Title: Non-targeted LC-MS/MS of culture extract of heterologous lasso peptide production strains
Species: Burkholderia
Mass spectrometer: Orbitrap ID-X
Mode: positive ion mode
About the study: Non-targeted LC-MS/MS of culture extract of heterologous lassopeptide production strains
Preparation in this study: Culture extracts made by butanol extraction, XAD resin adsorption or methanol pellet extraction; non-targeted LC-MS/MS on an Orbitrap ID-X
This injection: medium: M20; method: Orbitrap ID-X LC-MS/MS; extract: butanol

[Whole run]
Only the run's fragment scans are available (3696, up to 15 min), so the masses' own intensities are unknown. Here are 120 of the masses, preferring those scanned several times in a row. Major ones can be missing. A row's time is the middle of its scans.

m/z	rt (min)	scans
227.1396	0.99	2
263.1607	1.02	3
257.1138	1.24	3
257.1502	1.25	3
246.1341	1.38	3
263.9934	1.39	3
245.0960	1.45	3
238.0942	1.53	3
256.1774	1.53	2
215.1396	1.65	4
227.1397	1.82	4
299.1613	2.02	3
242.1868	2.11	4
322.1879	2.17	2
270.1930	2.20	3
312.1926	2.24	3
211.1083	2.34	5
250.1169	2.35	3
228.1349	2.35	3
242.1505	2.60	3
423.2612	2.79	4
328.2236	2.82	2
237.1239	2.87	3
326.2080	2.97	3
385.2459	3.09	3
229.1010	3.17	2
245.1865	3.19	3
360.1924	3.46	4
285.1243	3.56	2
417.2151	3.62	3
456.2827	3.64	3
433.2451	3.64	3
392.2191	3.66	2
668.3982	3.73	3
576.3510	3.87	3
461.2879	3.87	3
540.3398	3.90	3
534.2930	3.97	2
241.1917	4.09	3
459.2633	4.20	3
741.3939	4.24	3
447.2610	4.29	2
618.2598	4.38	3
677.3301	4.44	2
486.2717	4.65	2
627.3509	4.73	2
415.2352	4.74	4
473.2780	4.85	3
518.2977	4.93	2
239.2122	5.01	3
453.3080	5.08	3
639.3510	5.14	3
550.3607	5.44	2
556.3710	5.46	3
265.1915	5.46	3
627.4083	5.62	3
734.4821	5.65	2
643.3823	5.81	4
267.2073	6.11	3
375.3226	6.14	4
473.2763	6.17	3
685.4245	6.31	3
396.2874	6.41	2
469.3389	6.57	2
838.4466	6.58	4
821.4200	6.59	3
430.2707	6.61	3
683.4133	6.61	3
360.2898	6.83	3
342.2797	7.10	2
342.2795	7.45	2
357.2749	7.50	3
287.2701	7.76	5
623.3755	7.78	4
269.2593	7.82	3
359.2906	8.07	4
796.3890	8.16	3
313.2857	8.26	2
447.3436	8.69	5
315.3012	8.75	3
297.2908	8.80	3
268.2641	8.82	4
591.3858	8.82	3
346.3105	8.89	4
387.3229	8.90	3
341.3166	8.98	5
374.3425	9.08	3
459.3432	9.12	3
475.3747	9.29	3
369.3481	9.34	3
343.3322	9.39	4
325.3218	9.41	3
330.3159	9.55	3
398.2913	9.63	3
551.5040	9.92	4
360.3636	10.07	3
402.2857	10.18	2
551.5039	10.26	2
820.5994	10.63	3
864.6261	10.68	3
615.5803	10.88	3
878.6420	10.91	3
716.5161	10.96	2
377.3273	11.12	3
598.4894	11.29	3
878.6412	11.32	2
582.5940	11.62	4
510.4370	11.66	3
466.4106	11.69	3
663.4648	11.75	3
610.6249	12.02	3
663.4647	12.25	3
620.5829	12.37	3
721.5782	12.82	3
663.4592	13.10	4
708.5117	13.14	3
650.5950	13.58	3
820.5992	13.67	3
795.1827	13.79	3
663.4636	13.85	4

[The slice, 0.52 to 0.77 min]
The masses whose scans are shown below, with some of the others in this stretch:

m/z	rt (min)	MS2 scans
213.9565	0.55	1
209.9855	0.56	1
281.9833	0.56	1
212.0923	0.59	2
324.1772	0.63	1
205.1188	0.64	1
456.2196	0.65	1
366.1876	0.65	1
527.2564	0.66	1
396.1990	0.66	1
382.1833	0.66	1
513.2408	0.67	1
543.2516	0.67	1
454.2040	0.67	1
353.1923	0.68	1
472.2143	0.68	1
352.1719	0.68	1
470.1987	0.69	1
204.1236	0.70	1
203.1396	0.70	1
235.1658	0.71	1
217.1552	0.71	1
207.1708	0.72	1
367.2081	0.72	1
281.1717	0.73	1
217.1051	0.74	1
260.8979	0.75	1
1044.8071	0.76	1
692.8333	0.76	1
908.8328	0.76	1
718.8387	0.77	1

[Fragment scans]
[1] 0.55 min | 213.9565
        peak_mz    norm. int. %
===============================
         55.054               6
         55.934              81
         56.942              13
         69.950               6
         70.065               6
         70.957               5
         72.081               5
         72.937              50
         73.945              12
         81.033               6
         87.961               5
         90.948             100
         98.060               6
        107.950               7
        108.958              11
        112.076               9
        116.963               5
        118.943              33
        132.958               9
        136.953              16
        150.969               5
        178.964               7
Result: Reads as inorganic or metal-containing ion. (p = 0.80)

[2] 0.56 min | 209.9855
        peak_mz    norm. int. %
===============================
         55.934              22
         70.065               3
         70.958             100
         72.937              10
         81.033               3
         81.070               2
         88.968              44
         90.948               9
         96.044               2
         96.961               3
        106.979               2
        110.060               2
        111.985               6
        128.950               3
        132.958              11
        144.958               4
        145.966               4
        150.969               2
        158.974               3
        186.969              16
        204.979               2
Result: Reads as inorganic or metal-containing ion. (p = 0.80)

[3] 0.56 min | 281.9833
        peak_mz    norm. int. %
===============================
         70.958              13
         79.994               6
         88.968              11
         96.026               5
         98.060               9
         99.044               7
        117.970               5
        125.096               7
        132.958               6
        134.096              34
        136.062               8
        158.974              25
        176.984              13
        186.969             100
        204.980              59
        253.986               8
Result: Reads as inorganic or metal-containing ion. (p = 0.80)

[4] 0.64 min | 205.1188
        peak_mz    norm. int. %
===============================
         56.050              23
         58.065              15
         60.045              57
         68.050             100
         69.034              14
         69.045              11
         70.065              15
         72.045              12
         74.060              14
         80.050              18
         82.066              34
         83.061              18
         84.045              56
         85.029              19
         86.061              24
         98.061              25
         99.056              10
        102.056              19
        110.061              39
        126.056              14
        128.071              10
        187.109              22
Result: Composition C8H17N2O4+; not identified further. (p = 0.99).
Assigned peaks:
  56.050 C3H6N+
  58.065 C3H8N+
  60.045 C2H6NO+
  68.050 C4H6N+
  69.034 C4H5O+
  69.045 C3H5N2+
  70.065 C4H8N+
  72.045 C3H6NO+
  74.060 C3H8NO+
  80.050 C5H6N+
  82.066 C5H8N+
  83.061 C4H7N2+
  84.045 C4H6NO+
  85.029 C4H5O2+
  86.061 C4H8NO+
  98.061 C5H8NO+
  99.056 C4H7N2O+
  102.056 C4H8NO2+
  110.061 C6H8NO+
  126.056 C6H8NO2+
  128.071 C6H10NO2+

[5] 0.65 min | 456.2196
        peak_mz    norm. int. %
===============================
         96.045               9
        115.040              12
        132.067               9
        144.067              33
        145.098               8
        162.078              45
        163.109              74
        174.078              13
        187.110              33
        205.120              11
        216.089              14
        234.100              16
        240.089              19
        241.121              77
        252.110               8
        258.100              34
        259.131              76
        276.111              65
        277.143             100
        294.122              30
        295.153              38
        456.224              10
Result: Likely formula C17H33N3O11 ([M+H]+, ion C17H34N3O11+). (p = 0.99). Class: Organooxygen compounds.
Assigned peaks:
  96.045 C5H6NO+
  115.040 C5H7O3+
  144.067 C6H10NO3+
  145.098 C6H13N2O2+
  187.110 C11H13N3+•
  216.089 C12H12N2O2+•
  234.100 C12H14N2O3+•
  240.089 C14H12N2O2+•
  241.121 C14H15N3O+•
  259.131 C14H17N3O2+•
  276.111 C14H16N2O4+•
  277.143 C16H21O4+
  294.122 C14H18N2O5+•
  295.153 C16H23O5+
  456.224 C17H34N3O11+ precursor

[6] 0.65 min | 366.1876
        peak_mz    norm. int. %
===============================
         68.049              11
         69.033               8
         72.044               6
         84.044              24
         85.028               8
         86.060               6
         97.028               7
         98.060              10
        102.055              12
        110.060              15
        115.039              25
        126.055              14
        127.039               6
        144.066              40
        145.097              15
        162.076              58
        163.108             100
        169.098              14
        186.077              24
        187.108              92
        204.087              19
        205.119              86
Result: Likely formula C14H27N3O8 ([M+H]+, ion C14H28N3O8+). (p = 0.94).
Assigned peaks:
  68.049 C4H6N+
  69.033 C4H5O+
  72.044 C3H6NO+
  84.044 C4H6NO+
  85.028 C4H5O2+
  86.060 C4H8NO+
  97.028 C5H5O2+
  98.060 C5H8NO+
  102.055 C4H8NO2+
  110.060 C6H8NO+
  115.039 C5H7O3+
  126.055 C6H8NO2+
  127.039 C6H7O3+
  144.066 C6H10NO3+
  145.097 C6H13N2O2+
  162.076 C6H12NO4+
  163.108 C6H15N2O3+
  169.098 C8H13N2O2+
  186.077 C8H12NO4+
  187.108 C8H15N2O3+
  204.087 C8H14NO5+
  205.119 C8H17N2O4+

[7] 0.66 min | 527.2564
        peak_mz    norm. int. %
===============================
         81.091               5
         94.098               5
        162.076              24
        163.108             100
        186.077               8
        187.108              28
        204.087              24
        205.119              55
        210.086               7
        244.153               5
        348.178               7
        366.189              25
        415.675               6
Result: Likely formula C20H38N4O12 ([M+H]+, ion C20H39N4O12+). (p = 0.97).
Assigned peaks:
  162.076 C6H12NO4+
  163.108 C6H15N2O3+
  186.077 C8H12NO4+
  187.108 C8H15N2O3+
  204.087 C8H14NO5+
  205.119 C8H17N2O4+
  210.086 C9H12N3O3+

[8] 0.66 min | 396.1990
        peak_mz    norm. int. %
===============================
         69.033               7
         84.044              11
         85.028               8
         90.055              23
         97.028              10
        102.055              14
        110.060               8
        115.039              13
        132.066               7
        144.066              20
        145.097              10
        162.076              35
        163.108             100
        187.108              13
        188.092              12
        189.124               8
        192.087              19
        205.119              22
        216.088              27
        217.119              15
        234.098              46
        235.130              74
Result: Ranked ion formulas (unconfirmed): C15H30N3O9+, score 0.48. Low-mass fragments fit 163.108 C6H15N2O3+, 145.097 C6H13N2O2+, 144.066 C6H10NO3+, 132.066 C5H10NO3+, 115.039 C5H7O3+, 110.060 C6H8NO+, 102.055 C4H8NO2+, 97.028 C5H5O2+, 90.055 C3H8NO2+, 85.028 C4H5O2+, 84.044 C4H6NO+, 69.033 C4H5O+.

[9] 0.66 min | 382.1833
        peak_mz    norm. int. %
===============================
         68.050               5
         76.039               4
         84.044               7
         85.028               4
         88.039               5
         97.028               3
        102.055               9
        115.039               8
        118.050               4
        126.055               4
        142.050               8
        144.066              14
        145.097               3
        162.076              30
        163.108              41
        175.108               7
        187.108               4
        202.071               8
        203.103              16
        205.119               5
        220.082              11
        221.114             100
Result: Tentative composition C14H28N3O9+. (p = 0.65).
Assigned peaks:
  68.050 C4H6N+
  76.039 C2H6NO2+
  84.044 C4H6NO+
  88.039 C3H6NO2+
  102.055 C4H8NO2+
  115.039 C5H7O3+
  118.050 C4H8NO3+
  126.055 C6H8NO2+
  142.050 C6H8NO3+
  144.066 C6H10NO3+
  162.076 C6H12NO4+
  163.108 C6H15N2O3+
  175.108 C7H15N2O3+
  202.071 C8H12NO5+
  203.103 C8H15N2O4+
  205.119 C8H17N2O4+
  220.082 C8H14NO6+
  221.114 C8H17N2O5+

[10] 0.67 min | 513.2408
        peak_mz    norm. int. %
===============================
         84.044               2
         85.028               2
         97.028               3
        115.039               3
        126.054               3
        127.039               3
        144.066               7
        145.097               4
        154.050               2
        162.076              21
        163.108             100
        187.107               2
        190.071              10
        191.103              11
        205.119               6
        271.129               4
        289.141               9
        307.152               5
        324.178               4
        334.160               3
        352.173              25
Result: Likely formula C19H36N4O12 ([M+H]+, ion C19H37N4O12+). (p = 0.99).
Assigned peaks:
  144.066 C6H10NO3+
  145.097 C6H13N2O2+
  162.076 C6H12NO4+
  163.108 C6H15N2O3+
  190.071 C7H12NO5+
  191.103 C7H15N2O4+
  205.119 C8H17N2O4+
  271.129 C12H19N2O5+
  289.141 C12H21N2O6+

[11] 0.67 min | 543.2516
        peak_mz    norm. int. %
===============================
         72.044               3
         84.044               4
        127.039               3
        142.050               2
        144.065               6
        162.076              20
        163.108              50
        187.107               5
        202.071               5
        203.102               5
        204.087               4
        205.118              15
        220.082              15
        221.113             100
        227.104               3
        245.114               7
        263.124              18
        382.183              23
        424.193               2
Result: Likely formula C20H38N4O13 ([M+H]+, ion C20H39N4O13+). (p = 0.99).
Assigned peaks:
  144.065 C6H10NO3+
  162.076 C6H12NO4+
  163.108 C6H15N2O3+
  187.107 C8H15N2O3+
  202.071 C8H12NO5+
  203.102 C8H15N2O4+
  205.118 C8H17N2O4+
  220.082 C8H14NO6+
  221.113 C8H17N2O5+
  245.114 C10H17N2O5+
  263.124 C10H19N2O6+
  382.183 C14H28N3O9+

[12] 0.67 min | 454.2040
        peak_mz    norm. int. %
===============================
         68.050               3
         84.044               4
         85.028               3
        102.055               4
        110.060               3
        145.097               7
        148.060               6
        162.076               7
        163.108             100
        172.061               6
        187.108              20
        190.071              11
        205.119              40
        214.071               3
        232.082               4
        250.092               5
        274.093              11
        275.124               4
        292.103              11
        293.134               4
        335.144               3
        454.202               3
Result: Likely formula C17H31N3O11 ([M+H]+, ion C17H32N3O11+). (p = 0.96).
Assigned peaks:
  84.044 C4H6NO+
  102.055 C4H8NO2+
  145.097 C6H13N2O2+
  148.060 C5H10NO4+
  162.076 C6H12NO4+
  163.108 C6H15N2O3+
  172.061 C7H10NO4+
  187.108 C8H15N2O3+
  190.071 C7H12NO5+
  205.119 C8H17N2O4+
  250.092 C9H16NO7+
  274.093 C11H16NO7+
  275.124 C11H19N2O6+
  292.103 C11H18NO8+
  293.134 C11H21N2O7+
  454.202 C17H32N3O11+ precursor
Candidates for C17H31N3O11 [M+H]+, with the chance of each:
  14% 3''-Oxogentamicin A2, NC1CC(N)C(OC2OC(CO)C(O)C(O)C2N)C(O)C1OC1OCC(O)C(=O)C1O
  86% something else

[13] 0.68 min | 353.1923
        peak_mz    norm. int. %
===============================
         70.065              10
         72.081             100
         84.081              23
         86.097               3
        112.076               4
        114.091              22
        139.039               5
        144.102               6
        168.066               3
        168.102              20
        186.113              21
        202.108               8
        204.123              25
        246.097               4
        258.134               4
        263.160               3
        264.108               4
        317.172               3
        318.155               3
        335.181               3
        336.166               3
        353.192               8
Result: Likely formula C14H28N2O8 ([M+H]+, ion C14H29N2O8+). (p = 0.96).
Assigned peaks:
  70.065 C4H8N+
  72.081 C4H10N+
  84.081 C5H10N+
  114.091 C6H12NO+
  139.039 C7H7O3+
  144.102 C7H14NO2+
  168.102 C9H14NO2+
  186.113 C9H16NO3+
  202.108 C9H16NO4+
  204.123 C9H18NO4+
  353.192 C14H29N2O8+ precursor

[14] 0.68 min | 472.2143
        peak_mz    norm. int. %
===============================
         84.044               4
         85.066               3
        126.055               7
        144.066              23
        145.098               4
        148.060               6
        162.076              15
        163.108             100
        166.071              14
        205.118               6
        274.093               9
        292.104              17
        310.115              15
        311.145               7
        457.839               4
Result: Tentative composition C17H34N3O12+. This ion alone may not settle the call. (p = 0.88).
Assigned peaks:
  126.055 C6H8NO2+
  144.066 C6H10NO3+
  148.060 C5H10NO4+
  162.076 C6H12NO4+
  163.108 C6H15N2O3+
  166.071 C5H12NO5+
  205.118 C8H17N2O4+
  292.104 C11H18NO8+
  310.115 C14H18N2O6+•
  311.145 C11H23N2O8+

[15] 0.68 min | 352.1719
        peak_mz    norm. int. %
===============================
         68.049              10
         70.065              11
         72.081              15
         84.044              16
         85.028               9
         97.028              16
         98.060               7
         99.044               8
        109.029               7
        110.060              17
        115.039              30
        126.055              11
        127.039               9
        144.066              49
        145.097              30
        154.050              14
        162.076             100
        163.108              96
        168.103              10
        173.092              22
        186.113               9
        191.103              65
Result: Likely formula C13H25N3O8 ([M+H]+, ion C13H26N3O8+). (p = 0.96). Class: Organooxygen compounds.
Assigned peaks:
  68.049 C4H6N+
  70.065 C4H8N+
  72.081 C4H10N+
  84.044 C4H6NO+
  85.028 C4H5O2+
  97.028 C5H5O2+
  98.060 C5H8NO+
  99.044 C5H7O2+
  109.029 C6H5O2+
  110.060 C6H8NO+
  115.039 C5H7O3+
  126.055 C6H8NO2+
  127.039 C6H7O3+
  144.066 C6H10NO3+
  145.097 C6H13N2O2+
  154.050 C7H8NO3+
  162.076 C6H12NO4+
  163.108 C6H15N2O3+
  168.103 C9H14NO2+
  173.092 C7H13N2O3+
  186.113 C9H16NO3+
  191.103 C7H15N2O4+

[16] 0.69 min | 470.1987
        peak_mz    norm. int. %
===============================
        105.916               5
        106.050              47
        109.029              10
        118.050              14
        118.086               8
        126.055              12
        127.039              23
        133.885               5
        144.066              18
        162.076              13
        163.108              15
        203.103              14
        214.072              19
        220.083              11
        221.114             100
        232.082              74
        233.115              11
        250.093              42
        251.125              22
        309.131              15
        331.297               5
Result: Tentative composition C17H32N3O12+. (p = 0.72).
Assigned peaks:
  106.050 C3H8NO3+
  109.029 C6H5O2+
  118.050 C4H8NO3+
  118.086 C5H12NO2+
  126.055 C6H8NO2+
  127.039 C6H7O3+
  144.066 C6H10NO3+
  162.076 C6H12NO4+
  163.108 C6H15N2O3+
  203.103 C8H15N2O4+
  214.072 C9H12NO5+
  221.114 C8H17N2O5+
  232.082 C9H14NO6+
  233.115 C12H15N3O2+•
  250.093 C9H16NO7+
  251.125 C9H19N2O6+
  309.131 C11H21N2O8+

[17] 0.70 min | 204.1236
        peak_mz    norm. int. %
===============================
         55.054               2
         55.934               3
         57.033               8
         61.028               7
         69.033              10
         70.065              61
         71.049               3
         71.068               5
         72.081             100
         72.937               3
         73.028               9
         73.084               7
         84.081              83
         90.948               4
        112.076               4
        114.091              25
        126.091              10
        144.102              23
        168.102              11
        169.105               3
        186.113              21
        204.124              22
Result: Composition C9H18NO4+; not identified further. Possibly formed in the source. (p = 1.00).
Assigned peaks:
  57.033 C3H5O+
  61.028 C2H5O2+
  69.033 C4H5O+
  70.065 C4H8N+
  72.081 C4H10N+
  73.028 C3H5O2+
  84.081 C5H10N+
  112.076 C6H10NO+
  114.091 C6H12NO+
  126.091 C7H12NO+
  144.102 C7H14NO2+
  168.102 C9H14NO2+
  186.113 C9H16NO3+
  204.124 C9H18NO4+ precursor

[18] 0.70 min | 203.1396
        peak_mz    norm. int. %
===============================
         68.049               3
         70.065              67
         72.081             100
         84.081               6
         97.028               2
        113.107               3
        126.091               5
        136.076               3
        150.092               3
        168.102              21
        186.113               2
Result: Composition C9H19N2O3+; not identified further. (p = 0.95).
Assigned peaks:
  70.065 C4H8N+
  72.081 C4H10N+
  84.081 C5H10N+
  126.091 C7H12NO+
  168.102 C9H14NO2+

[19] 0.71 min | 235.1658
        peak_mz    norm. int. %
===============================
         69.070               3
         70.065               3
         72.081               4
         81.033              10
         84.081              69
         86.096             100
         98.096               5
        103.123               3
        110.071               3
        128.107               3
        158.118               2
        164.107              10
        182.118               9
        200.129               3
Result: Likely formula C10H22N2O4 ([M+H]+, ion C10H23N2O4+). (p = 0.95).
Assigned peaks:
  72.081 C4H10N+
  81.033 C5H5O+
  84.081 C5H10N+
  86.096 C5H12N+
  98.096 C6H12N+
  164.107 C10H14NO+
  182.118 C10H16NO2+
Candidates for C10H22N2O4 [M+H]+, with the chance of each:
  39% 1-(5-aminopentylamino)-3,4,5-trihydroxypentan-2-one, NCCCCCNCC(=O)C(O)C(O)CO
  3% NCCCCCNCC1OC(O)C(O)C1O (in silico)
  58% something else

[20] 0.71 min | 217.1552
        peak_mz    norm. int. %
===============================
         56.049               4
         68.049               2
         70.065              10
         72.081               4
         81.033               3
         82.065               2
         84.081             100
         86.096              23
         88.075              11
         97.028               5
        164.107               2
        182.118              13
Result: Composition C10H21N2O3+; not identified further. (p = 0.92).
Assigned peaks:
  70.065 C4H8N+
  84.081 C5H10N+
  86.096 C5H12N+
  88.075 C4H10NO+
  97.028 C5H5O2+
  182.118 C10H16NO2+

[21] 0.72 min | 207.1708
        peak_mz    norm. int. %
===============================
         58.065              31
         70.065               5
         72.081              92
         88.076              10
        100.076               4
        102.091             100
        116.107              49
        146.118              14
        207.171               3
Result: Composition C9H23N2O3+; not identified further. (p = 0.93). Class: Organonitrogen compounds.
Assigned peaks:
  58.065 C3H8N+
  70.065 C4H8N+
  72.081 C4H10N+
  88.076 C4H10NO+
  102.091 C5H12NO+
  116.107 C6H14NO+
  146.118 C7H16NO2+
  207.171 C9H23N2O3+ precursor

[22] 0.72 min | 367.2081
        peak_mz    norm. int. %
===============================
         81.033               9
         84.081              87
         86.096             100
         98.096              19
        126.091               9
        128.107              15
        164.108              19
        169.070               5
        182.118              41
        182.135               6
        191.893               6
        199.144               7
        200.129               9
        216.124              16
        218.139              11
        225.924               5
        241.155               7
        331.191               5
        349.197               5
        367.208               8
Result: Ranked ion formulas (unconfirmed): C15H31N2O8+, score 0.68. Top candidate: [M+H]+ of C15H30N2O8. Assuming C15H31N2O8+: peaks explained: 349.197 C15H29N2O7+, 241.155 C12H21N2O3+, 218.139 C10H20NO4+, 216.124 C10H18NO4+, 200.129 C10H18NO3+, 199.144 C10H19N2O2+, 182.118 C10H16NO2+, 169.070 C5H13O6+, 128.107 C7H14NO+, 126.091 C7H12NO+, 98.096 C6H12N+, 86.096 C5H12N+, 84.081 C5H10N+, 81.033 C5H5O+.

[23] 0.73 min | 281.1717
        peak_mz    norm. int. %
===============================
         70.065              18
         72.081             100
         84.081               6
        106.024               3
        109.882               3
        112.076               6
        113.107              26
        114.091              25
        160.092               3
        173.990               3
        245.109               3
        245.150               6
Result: Tentative composition C11H25N2O6+. This ion alone may not settle the call. (p = 0.60).
Assigned peaks:
  70.065 C4H8N+
  72.081 C4H10N+
  84.081 C5H10N+
  112.076 C6H10NO+
  113.107 C6H13N2+
  114.091 C6H12NO+
  245.150 C11H21N2O4+

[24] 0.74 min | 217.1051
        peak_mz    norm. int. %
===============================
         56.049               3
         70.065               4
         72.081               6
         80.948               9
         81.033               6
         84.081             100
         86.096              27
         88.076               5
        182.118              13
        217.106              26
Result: Low-mass fragments fit 88.076 C4H10NO+, 86.096 C5H12N+, 84.081 C5H10N+, 81.033 C5H5O+, 72.081 C4H10N+. Often a marker: 86.096 (leucine or isoleucine immonium), 84.081 (lysine or pipecolate immonium); isomers are possible.

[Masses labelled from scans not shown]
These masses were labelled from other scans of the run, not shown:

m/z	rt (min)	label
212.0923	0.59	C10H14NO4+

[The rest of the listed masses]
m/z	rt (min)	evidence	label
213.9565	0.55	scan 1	probably an inorganic or metal-containing ion
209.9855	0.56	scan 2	probably an inorganic or metal-containing ion
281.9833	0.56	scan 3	probably an inorganic or metal-containing ion
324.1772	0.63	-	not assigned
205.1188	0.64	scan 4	C8H17N2O4+
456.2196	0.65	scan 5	probably C17H33N3O11 [M+H]+
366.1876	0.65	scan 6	probably C14H27N3O8 [M+H]+
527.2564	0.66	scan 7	probably C20H38N4O12 [M+H]+
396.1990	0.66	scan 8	not assigned
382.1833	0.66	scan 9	tentatively C14H28N3O9+
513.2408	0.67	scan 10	probably C19H36N4O12 [M+H]+
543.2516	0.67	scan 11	probably C20H38N4O13 [M+H]+
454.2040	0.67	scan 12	probably C17H31N3O11 [M+H]+
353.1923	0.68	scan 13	probably C14H28N2O8 [M+H]+
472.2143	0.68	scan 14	tentatively C17H34N3O12+
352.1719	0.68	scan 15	probably C13H25N3O8 [M+H]+
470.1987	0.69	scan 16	tentatively C17H32N3O12+
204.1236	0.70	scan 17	C9H18NO4+
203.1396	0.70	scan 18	C9H19N2O3+
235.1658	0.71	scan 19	probably C10H22N2O4 [M+H]+
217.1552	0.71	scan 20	C10H21N2O3+
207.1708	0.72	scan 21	C9H23N2O3+
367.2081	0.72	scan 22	not assigned
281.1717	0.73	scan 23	tentatively C11H25N2O6+
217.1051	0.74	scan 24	not assigned
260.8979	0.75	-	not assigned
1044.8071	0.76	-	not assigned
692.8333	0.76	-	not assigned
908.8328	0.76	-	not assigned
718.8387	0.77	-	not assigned